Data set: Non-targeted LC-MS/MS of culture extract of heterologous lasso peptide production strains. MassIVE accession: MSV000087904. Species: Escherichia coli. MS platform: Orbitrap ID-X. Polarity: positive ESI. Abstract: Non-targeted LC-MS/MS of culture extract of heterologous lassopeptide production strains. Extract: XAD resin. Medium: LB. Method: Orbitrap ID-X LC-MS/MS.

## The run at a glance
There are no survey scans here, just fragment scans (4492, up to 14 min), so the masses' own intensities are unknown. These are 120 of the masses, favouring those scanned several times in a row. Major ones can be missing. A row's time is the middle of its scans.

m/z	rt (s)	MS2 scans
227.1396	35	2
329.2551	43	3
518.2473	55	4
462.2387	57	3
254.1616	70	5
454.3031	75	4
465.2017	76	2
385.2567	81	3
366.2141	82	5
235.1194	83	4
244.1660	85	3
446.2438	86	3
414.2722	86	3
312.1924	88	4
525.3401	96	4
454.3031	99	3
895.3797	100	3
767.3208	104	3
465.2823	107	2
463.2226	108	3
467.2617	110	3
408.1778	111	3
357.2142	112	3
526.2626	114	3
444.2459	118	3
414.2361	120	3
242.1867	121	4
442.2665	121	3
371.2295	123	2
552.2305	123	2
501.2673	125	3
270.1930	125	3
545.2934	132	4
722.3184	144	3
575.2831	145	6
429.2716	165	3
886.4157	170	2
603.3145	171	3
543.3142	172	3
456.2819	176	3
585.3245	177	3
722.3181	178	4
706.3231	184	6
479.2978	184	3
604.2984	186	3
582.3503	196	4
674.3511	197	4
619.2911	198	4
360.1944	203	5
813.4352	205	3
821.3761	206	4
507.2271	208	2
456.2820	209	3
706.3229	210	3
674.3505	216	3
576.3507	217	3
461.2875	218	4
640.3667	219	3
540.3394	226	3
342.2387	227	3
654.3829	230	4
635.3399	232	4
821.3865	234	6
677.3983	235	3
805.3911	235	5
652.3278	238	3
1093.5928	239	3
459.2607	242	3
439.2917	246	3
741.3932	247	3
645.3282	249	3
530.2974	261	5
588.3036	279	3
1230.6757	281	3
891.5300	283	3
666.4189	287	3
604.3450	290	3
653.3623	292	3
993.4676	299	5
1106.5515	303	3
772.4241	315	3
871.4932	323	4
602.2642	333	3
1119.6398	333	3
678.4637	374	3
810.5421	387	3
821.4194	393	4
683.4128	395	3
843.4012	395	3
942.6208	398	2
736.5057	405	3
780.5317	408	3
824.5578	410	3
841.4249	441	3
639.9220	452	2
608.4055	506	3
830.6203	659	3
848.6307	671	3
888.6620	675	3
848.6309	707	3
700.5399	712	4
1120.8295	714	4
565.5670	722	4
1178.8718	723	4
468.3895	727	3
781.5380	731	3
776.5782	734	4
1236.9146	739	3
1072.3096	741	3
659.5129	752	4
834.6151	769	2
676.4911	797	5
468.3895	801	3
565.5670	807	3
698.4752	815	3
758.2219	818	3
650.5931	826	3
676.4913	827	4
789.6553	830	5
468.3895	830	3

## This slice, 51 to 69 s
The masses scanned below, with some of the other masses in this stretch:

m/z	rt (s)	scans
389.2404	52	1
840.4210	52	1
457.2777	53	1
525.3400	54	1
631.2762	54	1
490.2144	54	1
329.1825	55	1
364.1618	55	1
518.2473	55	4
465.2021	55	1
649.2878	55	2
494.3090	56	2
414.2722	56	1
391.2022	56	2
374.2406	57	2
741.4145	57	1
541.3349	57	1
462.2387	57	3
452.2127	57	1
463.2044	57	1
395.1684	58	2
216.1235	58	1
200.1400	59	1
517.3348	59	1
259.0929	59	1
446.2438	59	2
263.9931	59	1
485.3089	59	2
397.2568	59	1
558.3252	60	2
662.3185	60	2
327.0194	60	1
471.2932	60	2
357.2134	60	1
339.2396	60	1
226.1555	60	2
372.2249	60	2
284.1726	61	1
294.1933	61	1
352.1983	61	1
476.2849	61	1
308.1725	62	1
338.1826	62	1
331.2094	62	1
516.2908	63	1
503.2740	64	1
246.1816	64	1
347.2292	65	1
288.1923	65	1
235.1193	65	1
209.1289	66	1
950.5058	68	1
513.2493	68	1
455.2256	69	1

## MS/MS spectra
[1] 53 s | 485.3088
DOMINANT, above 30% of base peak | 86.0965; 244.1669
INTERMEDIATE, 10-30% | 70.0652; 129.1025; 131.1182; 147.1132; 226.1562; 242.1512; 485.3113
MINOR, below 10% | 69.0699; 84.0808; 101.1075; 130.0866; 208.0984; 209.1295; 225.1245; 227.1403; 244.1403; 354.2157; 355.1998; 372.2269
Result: Likely formula C22H40N6O6 ([M+H]+, ion C22H41N6O6+). Class: Polypeptides.
Candidates for C22H40N6O6 [M+H]+, with the chance of each: CCC(C)C(N)C(=O)NC(CCC(N)=O)C(=O)N1CCCC1C(=O)NC(CCCCN)C(=O)O (in silico): 0.17 | CC(C)CC(N)C(=O)NC(CCC(N)=O)C(=O)N1CCCC1C(=O)NC(CCCCN)C(=O)O (in silico): 0.03 | not listed: 0.80
Fragment ions: 485.3113 = C22H41N6O6+ (precursor) | 147.1132 = C6H15N2O2+ | 131.1182 = C6H15N2O+ | 130.0866 = C6H12NO2+ | 129.1025 = C6H13N2O+ | 86.0965 = C5H12N+ | 84.0808 = C5H10N+ | 70.0652 = C4H8N+

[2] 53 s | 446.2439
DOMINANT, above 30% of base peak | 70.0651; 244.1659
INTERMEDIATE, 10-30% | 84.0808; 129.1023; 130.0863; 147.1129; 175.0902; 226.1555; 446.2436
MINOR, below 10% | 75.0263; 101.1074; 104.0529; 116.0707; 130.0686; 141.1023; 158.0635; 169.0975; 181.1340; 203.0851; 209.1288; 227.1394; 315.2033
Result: Likely formula C19H35N5O5S ([M+H]+, ion C19H36N5O5S+). Class: Polypeptides.
Candidates for C19H35N5O5S [M+H]+, with the chance of each: CSCCC(N)C(=O)NC(C)C(=O)N1CCCC1C(=O)NC(CCCCN)C(=O)O (in silico): 0.23 | not listed: 0.77
Fragment ions: 446.2436 = C19H36N5O5S+ (precursor) | 315.2033 = C14H27N4O4+ | 244.1659 = C11H22N3O3+ | 226.1555 = C11H20N3O2+ | 175.0902 = C7H15N2OS+ | 147.1129 = C6H15N2O2+ | 130.0863 = C6H12NO2+ | 130.0686 = C6H12NS+ | 129.1023 = C6H13N2O+ | 104.0529 = C4H10NS+ | 84.0808 = C5H10N+ | 70.0651 = C4H8N+

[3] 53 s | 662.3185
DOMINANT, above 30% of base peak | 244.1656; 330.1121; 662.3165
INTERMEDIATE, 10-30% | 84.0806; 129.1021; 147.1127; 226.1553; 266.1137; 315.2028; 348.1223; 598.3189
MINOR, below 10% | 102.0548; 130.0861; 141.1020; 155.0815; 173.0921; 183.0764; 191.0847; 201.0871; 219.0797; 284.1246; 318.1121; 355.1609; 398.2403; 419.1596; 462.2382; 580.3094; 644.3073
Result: Likely formula C27H47N7O10S ([M+H]+, ion C27H48N7O10S+). Class: Polypeptides.
Candidates for C27H47N7O10S [M+H]+, with the chance of each: CC(NC(=O)C(N)CCC(=O)O)C(=O)NC(CCS(C)=O)C(=O)NC(C)C(=O)N1CCCC1C(=O)NC(CCCCN)C(=O)O (in silico): 0.17 | not listed: 0.83
Fragment ions: 662.3165 = C27H48N7O10S+ (precursor) | 598.3189 = C26H44N7O9+ | 580.3094 = C26H42N7O8+ | 419.1596 = C16H27N4O7S+ | 398.2403 = C18H32N5O5+ | 315.2028 = C14H27N4O4+ | 244.1656 = C11H22N3O3+ | 226.1553 = C11H20N3O2+ | 201.0871 = C8H13N2O4+ | 183.0764 = C8H11N2O3+ | 173.0921 = C7H13N2O3+ | 155.0815 = C7H11N2O2+ | 147.1127 = C6H15N2O2+ | 130.0861 = C6H12NO2+ | 129.1021 = C6H13N2O+ | 84.0806 = C5H10N+

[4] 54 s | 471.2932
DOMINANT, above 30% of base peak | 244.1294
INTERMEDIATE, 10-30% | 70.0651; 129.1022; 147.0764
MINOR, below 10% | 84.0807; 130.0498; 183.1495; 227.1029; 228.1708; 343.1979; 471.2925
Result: Composition C21H39N6O6+; not identified further. Class: Carboxylic acids and derivatives.
Fragment ions: 471.2925 = C21H39N6O6+ (precursor) | 244.1294 = C10H18N3O4+ | 227.1029 = C10H15N2O4+ | 147.0764 = C5H11N2O3+ | 130.0498 = C5H8NO3+ | 129.1022 = C6H13N2O+ | 84.0807 = C5H10N+ | 70.0651 = C4H8N+

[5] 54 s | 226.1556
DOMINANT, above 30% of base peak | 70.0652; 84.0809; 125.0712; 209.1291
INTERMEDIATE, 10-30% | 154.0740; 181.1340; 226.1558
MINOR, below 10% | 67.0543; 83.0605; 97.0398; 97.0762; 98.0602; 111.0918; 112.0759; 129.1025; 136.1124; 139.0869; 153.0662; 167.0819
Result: Composition C11H20N3O2+; not identified further. Class: Carboxylic acids and derivatives.
Fragment ions: 226.1558 = C11H20N3O2+ (precursor) | 209.1291 = C11H17N2O2+ | 181.1340 = C10H17N2O+ | 154.0740 = C7H10N2O2+• | 129.1025 = C6H13N2O+ | 125.0712 = C6H9N2O+ | 112.0759 = C6H10NO+ | 98.0602 = C5H8NO+ | 84.0809 = C5H10N+ | 70.0652 = C4H8N+

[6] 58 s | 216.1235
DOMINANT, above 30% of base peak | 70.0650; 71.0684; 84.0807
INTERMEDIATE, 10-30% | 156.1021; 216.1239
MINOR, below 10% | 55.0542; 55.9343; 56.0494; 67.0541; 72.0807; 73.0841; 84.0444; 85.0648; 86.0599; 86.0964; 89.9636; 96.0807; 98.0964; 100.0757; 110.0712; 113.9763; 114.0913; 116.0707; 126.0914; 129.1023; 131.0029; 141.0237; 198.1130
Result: Composition C10H18NO4+; not identified further. Class: Carboxylic acids and derivatives.
Fragment ions: 216.1239 = C10H18NO4+ (precursor) | 156.1021 = C8H14NO2+ | 126.0914 = C7H12NO+ | 86.0964 = C5H12N+ | 86.0599 = C4H8NO+ | 84.0807 = C5H10N+ | 72.0807 = C4H10N+ | 70.0650 = C4H8N+

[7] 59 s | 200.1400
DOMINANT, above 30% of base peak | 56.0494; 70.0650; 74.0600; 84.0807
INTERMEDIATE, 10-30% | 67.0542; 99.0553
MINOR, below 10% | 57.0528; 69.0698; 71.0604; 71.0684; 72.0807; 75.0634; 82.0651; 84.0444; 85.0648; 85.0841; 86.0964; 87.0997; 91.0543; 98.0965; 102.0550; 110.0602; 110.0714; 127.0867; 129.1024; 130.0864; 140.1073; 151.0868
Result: Tentative composition C9H18N3O2+.
Fragment ions: 130.0864 = C6H12NO2+ | 129.1024 = C6H13N2O+ | 127.0867 = C6H11N2O+ | 99.0553 = C4H7N2O+ | 86.0964 = C5H12N+ | 85.0648 = C5H9O+ | 84.0807 = C5H10N+ | 84.0444 = C4H6NO+ | 74.0600 = C3H8NO+ | 71.0604 = C3H7N2+ | 70.0650 = C4H8N+ | 67.0542 = C5H7+ | 56.0494 = C3H6N+

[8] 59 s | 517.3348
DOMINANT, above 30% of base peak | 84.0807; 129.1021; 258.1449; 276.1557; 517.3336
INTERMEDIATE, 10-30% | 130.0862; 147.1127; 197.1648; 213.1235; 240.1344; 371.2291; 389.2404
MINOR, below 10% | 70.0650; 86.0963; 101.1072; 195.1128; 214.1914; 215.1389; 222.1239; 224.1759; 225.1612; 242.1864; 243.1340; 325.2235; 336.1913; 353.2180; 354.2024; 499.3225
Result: Likely formula C23H44N6O7 ([M+H]+, ion C23H45N6O7+). Class: Polypeptides.
Fragment ions: 517.3336 = C23H45N6O7+ (precursor) | 389.2404 = C17H33N4O6+ | 371.2291 = C17H31N4O5+ | 353.2180 = C17H29N4O4+ | 325.2235 = C16H29N4O3+ | 276.1557 = C11H22N3O5+ | 258.1449 = C11H20N3O4+ | 242.1864 = C12H24N3O2+ | 240.1344 = C11H18N3O3+ | 224.1759 = C12H22N3O+ | 215.1389 = C10H19N2O3+ | 213.1235 = C10H17N2O3+ | 197.1648 = C11H21N2O+ | 195.1128 = C10H15N2O2+ | 147.1127 = C6H15N2O2+ | 130.0862 = C6H12NO2+ | 129.1021 = C6H13N2O+ | 101.1072 = C5H13N2+ | 86.0963 = C5H12N+ | 84.0807 = C5H10N+

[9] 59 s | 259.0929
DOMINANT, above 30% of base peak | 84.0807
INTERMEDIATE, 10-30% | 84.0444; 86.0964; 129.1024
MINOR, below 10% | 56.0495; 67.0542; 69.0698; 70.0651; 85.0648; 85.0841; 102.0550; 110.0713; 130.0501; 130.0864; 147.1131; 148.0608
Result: Composition C10H15N2O6+; not identified further.
Candidates, with the chance of each: .gamma.-Glutamyl-L-glutamic Acid, NC(CCC(=O)NC(CCC(=O)O)C(=O)O)C(=O)O as [M+H-H2O]+: 0.12 | Glu-glu, NC(CCC(=O)O)C(=O)NC(CCC(=O)O)C(=O)O as [M+H-H2O]+: 0.06 | PyroGlu-Glu, O=C(O)CCC(NC(=O)C1CCC(=O)N1)C(=O)O as [M+H]+: 0.05 | not listed: 0.77
Fragment ions: 130.0864 = C6H12NO2+ | 130.0501 = C5H8NO3+ | 129.1024 = C6H13N2O+ | 86.0964 = C5H12N+ | 84.0807 = C5H10N+ | 84.0444 = C4H6NO+ | 70.0651 = C4H8N+ | 56.0495 = C3H6N+

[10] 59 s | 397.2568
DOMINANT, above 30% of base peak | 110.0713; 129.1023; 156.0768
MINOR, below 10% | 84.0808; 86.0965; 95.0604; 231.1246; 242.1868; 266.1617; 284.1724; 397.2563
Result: [M+H]+ of C18H32N6O4; a weak lead is CC(C)CC(NC(=O)C(N)CCCCN)C(=O)NC(Cc1cnc[nH]1)C(=O)O or something close to it. Class: Polypeptides.
Candidates for C18H32N6O4 [M+H]+, with the chance of each: CC(C)CC(NC(=O)C(N)CCCCN)C(=O)NC(Cc1cnc[nH]1)C(=O)O: 0.14 | CCC(C)C(NC(=O)C(N)CCCCN)C(=O)NC(Cc1cnc[nH]1)C(=O)O: 0.12 | not listed: 0.74
Fragment ions: 397.2563 = C18H33N6O4+ (precursor) | 156.0768 = C6H10N3O2+ | 129.1023 = C6H13N2O+ | 110.0713 = C5H8N3+ | 86.0965 = C5H12N+ | 84.0808 = C5H10N+

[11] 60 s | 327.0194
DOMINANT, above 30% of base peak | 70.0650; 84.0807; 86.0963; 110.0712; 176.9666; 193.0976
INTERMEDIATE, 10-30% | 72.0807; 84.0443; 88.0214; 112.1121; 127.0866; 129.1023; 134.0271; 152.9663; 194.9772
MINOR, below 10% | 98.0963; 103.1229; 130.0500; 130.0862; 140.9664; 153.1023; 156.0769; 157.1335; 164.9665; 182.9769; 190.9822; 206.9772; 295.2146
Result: Neutral losses: C5H8O4 to 194.9772. Low-mass fragments fit 112.1121 C7H14N+, 110.0712 C5H8N3+, 98.0963 C6H12N+, 86.0963 C5H12N+, 84.0807 C5H10N+, 84.0443 C4H6NO+, 72.0807 C4H10N+, 70.0650 C4H8N+. Possible markers: 110.0712 (histidine immonium), 86.0963 (leucine or isoleucine immonium), 84.0807 (lysine or pipecolate immonium). Formula: undetermined. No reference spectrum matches.

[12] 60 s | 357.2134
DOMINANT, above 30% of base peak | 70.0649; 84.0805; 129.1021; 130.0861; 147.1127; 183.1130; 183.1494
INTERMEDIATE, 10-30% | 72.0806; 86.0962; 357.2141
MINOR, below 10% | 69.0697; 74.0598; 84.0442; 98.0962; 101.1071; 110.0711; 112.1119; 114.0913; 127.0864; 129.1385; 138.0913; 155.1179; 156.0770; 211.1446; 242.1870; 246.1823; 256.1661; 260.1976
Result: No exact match. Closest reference: PyroGlu-Pro-Lys, NCCCCC(NC(=O)C1CCCN1C(=O)C1CCC(=O)N1)C(=O)O ([M+H]+ 355.1976), shifted by +2.0157 (+H2). So [M+H]+ of C16H28N4O5. The link is tentative.
Fragment ions: 357.2141 = C16H29N4O5+ (precursor) | 183.1130 = C9H15N2O2+ | 147.1127 = C6H15N2O2+ | 130.0861 = C6H12NO2+ | 129.1021 = C6H13N2O+ | 101.1071 = C5H13N2+ | 86.0962 = C5H12N+ | 84.0805 = C5H10N+ | 84.0442 = C4H6NO+ | 72.0806 = C4H10N+ | 70.0649 = C4H8N+

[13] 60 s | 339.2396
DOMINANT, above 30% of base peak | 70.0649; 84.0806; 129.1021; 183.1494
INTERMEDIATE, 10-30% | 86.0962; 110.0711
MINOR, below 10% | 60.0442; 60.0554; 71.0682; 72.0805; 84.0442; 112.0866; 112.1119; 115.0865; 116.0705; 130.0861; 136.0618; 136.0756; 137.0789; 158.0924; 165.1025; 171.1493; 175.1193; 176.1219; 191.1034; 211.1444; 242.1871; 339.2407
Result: Likely formula C17H30N4O3 ([M+H]+, ion C17H31N4O3+).
Fragment ions: 339.2407 = C17H31N4O3+ (precursor) | 211.1444 = C11H19N2O2+ | 183.1494 = C10H19N2O+ | 175.1193 = C6H15N4O2+ | 136.0756 = C8H10NO+ | 129.1021 = C6H13N2O+ | 110.0711 = C5H8N3+ | 86.0962 = C5H12N+ | 84.0806 = C5H10N+ | 70.0649 = C4H8N+

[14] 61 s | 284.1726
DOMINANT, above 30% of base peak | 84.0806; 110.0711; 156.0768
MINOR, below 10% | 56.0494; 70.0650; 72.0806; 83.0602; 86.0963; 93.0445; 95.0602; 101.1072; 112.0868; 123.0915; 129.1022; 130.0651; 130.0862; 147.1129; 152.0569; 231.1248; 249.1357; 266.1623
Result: [M+H]+ of C12H21N5O3; a weak lead is Histidinyl-Lysine, NCCCCC(NC(=O)C(N)Cc1c[nH]cn1)C(=O)O or something close to it. Class: Carboxylic acids and derivatives.
Candidates for C12H21N5O3 [M+H]+, with the chance of each: Histidinyl-Lysine, NCCCCC(NC(=O)C(N)Cc1c[nH]cn1)C(=O)O: 0.33 | lysylhistidine, NCCCCC(N)C(=O)NC(Cc1cnc[nH]1)C(=O)O: 0.14 | not listed: 0.53
Fragment ions: 156.0768 = C6H10N3O2+ | 129.1022 = C6H13N2O+ | 110.0711 = C5H8N3+ | 84.0806 = C5H10N+ | 70.0650 = C4H8N+

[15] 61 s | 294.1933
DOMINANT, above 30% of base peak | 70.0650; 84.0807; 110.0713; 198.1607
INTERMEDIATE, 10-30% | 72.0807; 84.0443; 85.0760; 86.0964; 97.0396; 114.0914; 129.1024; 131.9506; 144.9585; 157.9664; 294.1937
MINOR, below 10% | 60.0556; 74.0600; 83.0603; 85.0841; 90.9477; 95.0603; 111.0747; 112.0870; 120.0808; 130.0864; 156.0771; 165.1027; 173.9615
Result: Low-mass fragments fit 165.1027 C9H13N2O+, 130.0864 C6H12NO2+, 129.1024 C6H13N2O+, 120.0808 C8H10N+, 114.0914 C6H12NO+, 112.0870 C5H10N3+, 110.0713 C5H8N3+, 97.0396 C4H5N2O+, 95.0603 C5H7N2+, 86.0964 C5H12N+, 85.0760 C4H9N2+, 84.0807 C5H10N+, 84.0443 C4H6NO+, 83.0603 C4H7N2+, 74.0600 C3H8NO+, 72.0807 C4H10N+, 70.0650 C4H8N+. Possible markers: 110.0713 (histidine immonium), 86.0964 (leucine or isoleucine immonium), 84.0807 (lysine or pipecolate immonium). Formula candidates: C14H24N5O2+, score 0.17. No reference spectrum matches.

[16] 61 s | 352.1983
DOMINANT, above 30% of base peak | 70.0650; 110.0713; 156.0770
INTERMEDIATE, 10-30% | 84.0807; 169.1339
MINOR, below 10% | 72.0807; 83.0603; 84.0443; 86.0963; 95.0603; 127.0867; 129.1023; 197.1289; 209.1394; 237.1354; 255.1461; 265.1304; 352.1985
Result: [M+H]+ of C16H25N5O4; a weak lead is CC(C)C(NC(=O)C1CCCN1)C(=O)NC(Cc1cnc[nH]1)C(=O)O or something close to it.
Candidates for C16H25N5O4 [M+H]+, with the chance of each: CC(C)C(NC(=O)C1CCCN1)C(=O)NC(Cc1cnc[nH]1)C(=O)O: 0.16 | not listed: 0.84
Fragment ions: 352.1985 = C16H26N5O4+ (precursor) | 169.1339 = C9H17N2O+ | 156.0770 = C6H10N3O2+ | 129.1023 = C6H13N2O+ | 110.0713 = C5H8N3+ | 86.0963 = C5H12N+ | 84.0807 = C5H10N+ | 72.0807 = C4H10N+ | 70.0650 = C4H8N+

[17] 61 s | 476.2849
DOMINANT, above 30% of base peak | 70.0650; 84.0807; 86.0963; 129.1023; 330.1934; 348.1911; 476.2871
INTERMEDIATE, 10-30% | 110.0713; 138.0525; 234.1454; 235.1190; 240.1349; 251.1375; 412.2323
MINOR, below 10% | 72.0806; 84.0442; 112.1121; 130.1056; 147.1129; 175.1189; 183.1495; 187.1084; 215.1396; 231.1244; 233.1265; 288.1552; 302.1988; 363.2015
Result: Low-mass fragments fit 147.1129 C6H15N2O2+, 129.1023 C6H13N2O+, 112.1121 C7H14N+, 110.0713 C5H8N3+, 86.0963 C5H12N+, 84.0807 C5H10N+, 84.0442 C4H6NO+, 72.0806 C4H10N+, 70.0650 C4H8N+. Possible markers: 110.0713 (histidine immonium), 86.0963 (leucine or isoleucine immonium), 84.0807 (lysine or pipecolate immonium). Formula: undetermined. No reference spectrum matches.

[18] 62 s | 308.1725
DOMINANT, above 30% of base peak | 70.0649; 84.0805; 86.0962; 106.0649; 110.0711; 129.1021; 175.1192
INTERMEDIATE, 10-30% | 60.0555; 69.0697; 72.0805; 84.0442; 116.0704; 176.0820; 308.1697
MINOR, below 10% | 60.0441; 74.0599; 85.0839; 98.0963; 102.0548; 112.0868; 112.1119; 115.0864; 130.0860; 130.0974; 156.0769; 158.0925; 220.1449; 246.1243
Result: Formula candidates: C14H22N5O3+, score 0.51. The first would be C14H21N5O3 as [M+H]+. Under C14H22N5O3+: fragment formulas: 246.1243 C13H16N3O2+, 220.1449 C12H18N3O+, 176.0820 C9H10N3O+, 175.1192 C6H15N4O2+, 158.0925 C6H12N3O2+, 156.0769 C6H10N3O2+, 130.0974 C5H12N3O+, 130.0860 C6H12NO2+, 129.1021 C6H13N2O+, 116.0704 C5H10NO2+, 115.0864 C5H11N2O+, 112.1119 C7H14N+, 112.0868 C5H10N3+, 110.0711 C5H8N3+, 106.0649 C7H8N+, 86.0962 C5H12N+, 84.0805 C5H10N+, 84.0442 C4H6NO+, 74.0599 C3H8NO+, 72.0805 C4H10N+, 70.0649 C4H8N+, 69.0697 C5H9+. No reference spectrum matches.

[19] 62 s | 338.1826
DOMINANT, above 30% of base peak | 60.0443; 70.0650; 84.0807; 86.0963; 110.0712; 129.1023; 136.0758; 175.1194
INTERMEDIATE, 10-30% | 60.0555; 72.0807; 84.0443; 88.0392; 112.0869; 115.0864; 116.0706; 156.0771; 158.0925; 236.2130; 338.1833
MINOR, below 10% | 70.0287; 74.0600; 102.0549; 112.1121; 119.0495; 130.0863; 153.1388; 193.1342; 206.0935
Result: [M+H]+ of C15H23N5O4; a weak lead is Kyotorphin, N=C(N)NCCCC(NC(=O)C(N)Cc1ccc(O)cc1)C(=O)O or something close to it.
Candidates for C15H23N5O4 [M+H]+, with the chance of each: Kyotorphin, N=C(N)NCCCC(NC(=O)C(N)Cc1ccc(O)cc1)C(=O)O: 0.40 | Arginyltyrosine, N=C(N)NCCCC(N)C(=O)NC(Cc1ccc(O)cc1)C(=O)O: 0.38 | not listed: 0.22
Fragment ions: 338.1833 = C15H24N5O4+ (precursor) | 193.1342 = C11H17N2O+ | 175.1194 = C6H15N4O2+ | 158.0925 = C6H12N3O2+ | 156.0771 = C6H10N3O2+ | 153.1388 = C9H17N2+ | 136.0758 = C8H10NO+ | 130.0863 = C6H12NO2+ | 129.1023 = C6H13N2O+ | 119.0495 = C8H7O+ | 116.0706 = C5H10NO2+ | 115.0864 = C5H11N2O+ | 112.1121 = C7H14N+ | 112.0869 = C5H10N3+ | 110.0712 = C5H8N3+ | 102.0549 = C4H8NO2+ | 88.0392 = C3H6NO2+ | 86.0963 = C5H12N+ | 84.0807 = C5H10N+ | 84.0443 = C4H6NO+ | 74.0600 = C3H8NO+ | 72.0807 = C4H10N+ | 70.0650 = C4H8N+ | 70.0287 = C3H4NO+ | 60.0443 = C2H6NO+

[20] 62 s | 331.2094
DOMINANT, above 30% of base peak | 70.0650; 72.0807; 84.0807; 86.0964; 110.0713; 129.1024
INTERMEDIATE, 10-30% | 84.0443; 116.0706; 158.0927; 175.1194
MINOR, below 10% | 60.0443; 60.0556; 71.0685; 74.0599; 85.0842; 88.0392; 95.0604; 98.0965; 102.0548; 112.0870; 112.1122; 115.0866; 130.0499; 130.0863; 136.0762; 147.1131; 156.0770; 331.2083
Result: Likely formula C13H26N6O4 ([M+H]+, ion C13H27N6O4+).
Fragment ions: 331.2083 = C13H27N6O4+ (precursor) | 175.1194 = C6H15N4O2+ | 158.0927 = C6H12N3O2+ | 156.0770 = C6H10N3O2+ | 147.1131 = C6H15N2O2+ | 136.0762 = C8H10NO+ | 130.0863 = C6H12NO2+ | 130.0499 = C5H8NO3+ | 129.1024 = C6H13N2O+ | 116.0706 = C5H10NO2+ | 115.0866 = C5H11N2O+ | 112.1122 = C7H14N+ | 112.0870 = C5H10N3+ | 110.0713 = C5H8N3+ | 98.0965 = C6H12N+ | 86.0964 = C5H12N+ | 84.0807 = C5H10N+ | 84.0443 = C4H6NO+ | 74.0599 = C3H8NO+ | 72.0807 = C4H10N+ | 70.0650 = C4H8N+ | 60.0443 = C2H6NO+

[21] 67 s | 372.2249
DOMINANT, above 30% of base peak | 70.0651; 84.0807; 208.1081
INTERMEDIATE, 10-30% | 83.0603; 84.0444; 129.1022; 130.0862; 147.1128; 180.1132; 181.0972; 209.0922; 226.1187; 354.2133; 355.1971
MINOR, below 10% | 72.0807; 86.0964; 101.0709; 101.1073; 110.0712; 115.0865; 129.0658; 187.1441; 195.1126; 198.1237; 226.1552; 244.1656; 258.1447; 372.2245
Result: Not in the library, but it fragments like glutaminylleucyllysine (CC(C)CC(NC(=O)C(N)CCC(N)=O)C(=O)NC(CCCCN)C(=O)O) offset by -16.0313 = -CH4. So [M+H]+ of C16H29N5O5. Treat the relationship as a lead only.
Fragment ions: 372.2245 = C16H30N5O5+ (precursor) | 355.1971 = C16H27N4O5+ | 354.2133 = C16H28N5O4+ | 258.1447 = C11H20N3O4+ | 244.1656 = C11H22N3O3+ | 226.1187 = C10H16N3O3+ | 209.0922 = C10H13N2O3+ | 208.1081 = C10H14N3O2+ | 198.1237 = C9H16N3O2+ | 187.1441 = C9H19N2O2+ | 181.0972 = C9H13N2O2+ | 180.1132 = C9H14N3O+ | 147.1128 = C6H15N2O2+ | 130.0862 = C6H12NO2+ | 129.1022 = C6H13N2O+ | 129.0658 = C5H9N2O2+ | 110.0712 = C5H8N3+ | 101.1073 = C5H13N2+ | 101.0709 = C4H9N2O+ | 86.0964 = C5H12N+ | 84.0807 = C5H10N+ | 84.0444 = C4H6NO+ | 83.0603 = C4H7N2+ | 72.0807 = C4H10N+ | 70.0651 = C4H8N+

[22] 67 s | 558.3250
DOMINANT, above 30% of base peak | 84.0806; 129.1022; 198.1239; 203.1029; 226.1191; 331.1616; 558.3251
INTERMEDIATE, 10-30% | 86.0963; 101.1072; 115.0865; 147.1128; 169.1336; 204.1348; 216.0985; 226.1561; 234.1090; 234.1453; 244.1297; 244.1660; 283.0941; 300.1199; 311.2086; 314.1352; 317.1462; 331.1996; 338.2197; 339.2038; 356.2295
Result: Tentative composition C24H44N7O8+.
Fragment ions: 558.3251 = C24H44N7O8+ (precursor) | 356.2295 = C16H30N5O4+ | 338.2197 = C16H28N5O3+ | 331.1616 = C13H23N4O6+ | 317.1462 = C12H21N4O6+ | 314.1352 = C13H20N3O6+ | 311.2086 = C15H27N4O3+ | 283.0941 = C13H11N6O2+ | 244.1660 = C11H22N3O3+ | 226.1191 = C10H16N3O3+ | 204.1348 = C8H18N3O3+ | 203.1029 = C8H15N2O4+ | 198.1239 = C9H16N3O2+ | 169.1336 = C9H17N2O+ | 147.1128 = C6H15N2O2+ | 129.1022 = C6H13N2O+ | 115.0865 = C5H11N2O+ | 101.1072 = C5H13N2+ | 86.0963 = C5H12N+ | 84.0806 = C5H10N+

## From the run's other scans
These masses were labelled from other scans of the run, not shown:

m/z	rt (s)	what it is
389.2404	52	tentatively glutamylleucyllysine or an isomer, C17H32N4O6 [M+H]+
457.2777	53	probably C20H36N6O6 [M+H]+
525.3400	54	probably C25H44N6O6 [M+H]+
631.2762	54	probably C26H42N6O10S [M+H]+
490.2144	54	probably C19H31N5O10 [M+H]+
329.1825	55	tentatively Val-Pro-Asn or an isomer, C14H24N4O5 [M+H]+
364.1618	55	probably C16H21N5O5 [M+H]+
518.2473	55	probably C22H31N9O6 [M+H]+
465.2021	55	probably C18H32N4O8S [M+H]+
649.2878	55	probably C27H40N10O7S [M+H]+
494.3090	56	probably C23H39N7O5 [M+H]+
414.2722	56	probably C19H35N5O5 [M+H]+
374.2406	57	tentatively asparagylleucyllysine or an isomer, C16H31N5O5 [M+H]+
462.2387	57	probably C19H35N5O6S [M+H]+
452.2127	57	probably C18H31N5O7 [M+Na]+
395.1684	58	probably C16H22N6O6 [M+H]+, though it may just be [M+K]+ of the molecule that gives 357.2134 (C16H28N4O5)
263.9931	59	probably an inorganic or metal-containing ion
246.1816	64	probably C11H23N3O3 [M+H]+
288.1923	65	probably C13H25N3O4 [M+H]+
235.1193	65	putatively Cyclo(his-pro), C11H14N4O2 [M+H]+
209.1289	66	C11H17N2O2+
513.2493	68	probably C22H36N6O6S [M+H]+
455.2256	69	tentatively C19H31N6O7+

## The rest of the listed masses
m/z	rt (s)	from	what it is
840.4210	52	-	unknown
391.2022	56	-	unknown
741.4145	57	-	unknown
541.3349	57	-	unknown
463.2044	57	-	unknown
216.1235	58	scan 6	C10H18NO4+
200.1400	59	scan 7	tentatively C9H18N3O2+
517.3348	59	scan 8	probably C23H44N6O7 [M+H]+
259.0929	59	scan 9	C10H15N2O6+
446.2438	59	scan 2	probably C19H35N5O5S [M+H]+
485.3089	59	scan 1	probably C22H40N6O6 [M+H]+
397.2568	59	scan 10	tentatively CC(C)CC(NC(=O)C(N)CCCCN)C(=O)NC(Cc1cnc[nH]1)C(=O)O or an isomer, C18H32N6O4 [M+H]+
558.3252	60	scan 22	tentatively C24H44N7O8+
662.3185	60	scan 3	probably C27H47N7O10S [M+H]+
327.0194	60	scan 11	unknown
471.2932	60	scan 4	C21H39N6O6+
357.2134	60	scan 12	probably C16H28N4O5 [M+H]+
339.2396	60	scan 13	probably C17H30N4O3 [M+H]+
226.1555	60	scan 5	C11H20N3O2+
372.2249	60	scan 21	probably C16H29N5O5 [M+H]+
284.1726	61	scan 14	tentatively Histidinyl-Lysine or an isomer, C12H21N5O3 [M+H]+
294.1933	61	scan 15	unknown
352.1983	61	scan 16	tentatively CC(C)C(NC(=O)C1CCCN1)C(=O)NC(Cc1cnc[nH]1)C(=O)O or an isomer, C16H25N5O4 [M+H]+
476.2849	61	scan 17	unknown
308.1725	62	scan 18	unknown
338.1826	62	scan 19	tentatively Kyotorphin or an isomer, C15H23N5O4 [M+H]+
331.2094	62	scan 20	probably C13H26N6O4 [M+H]+
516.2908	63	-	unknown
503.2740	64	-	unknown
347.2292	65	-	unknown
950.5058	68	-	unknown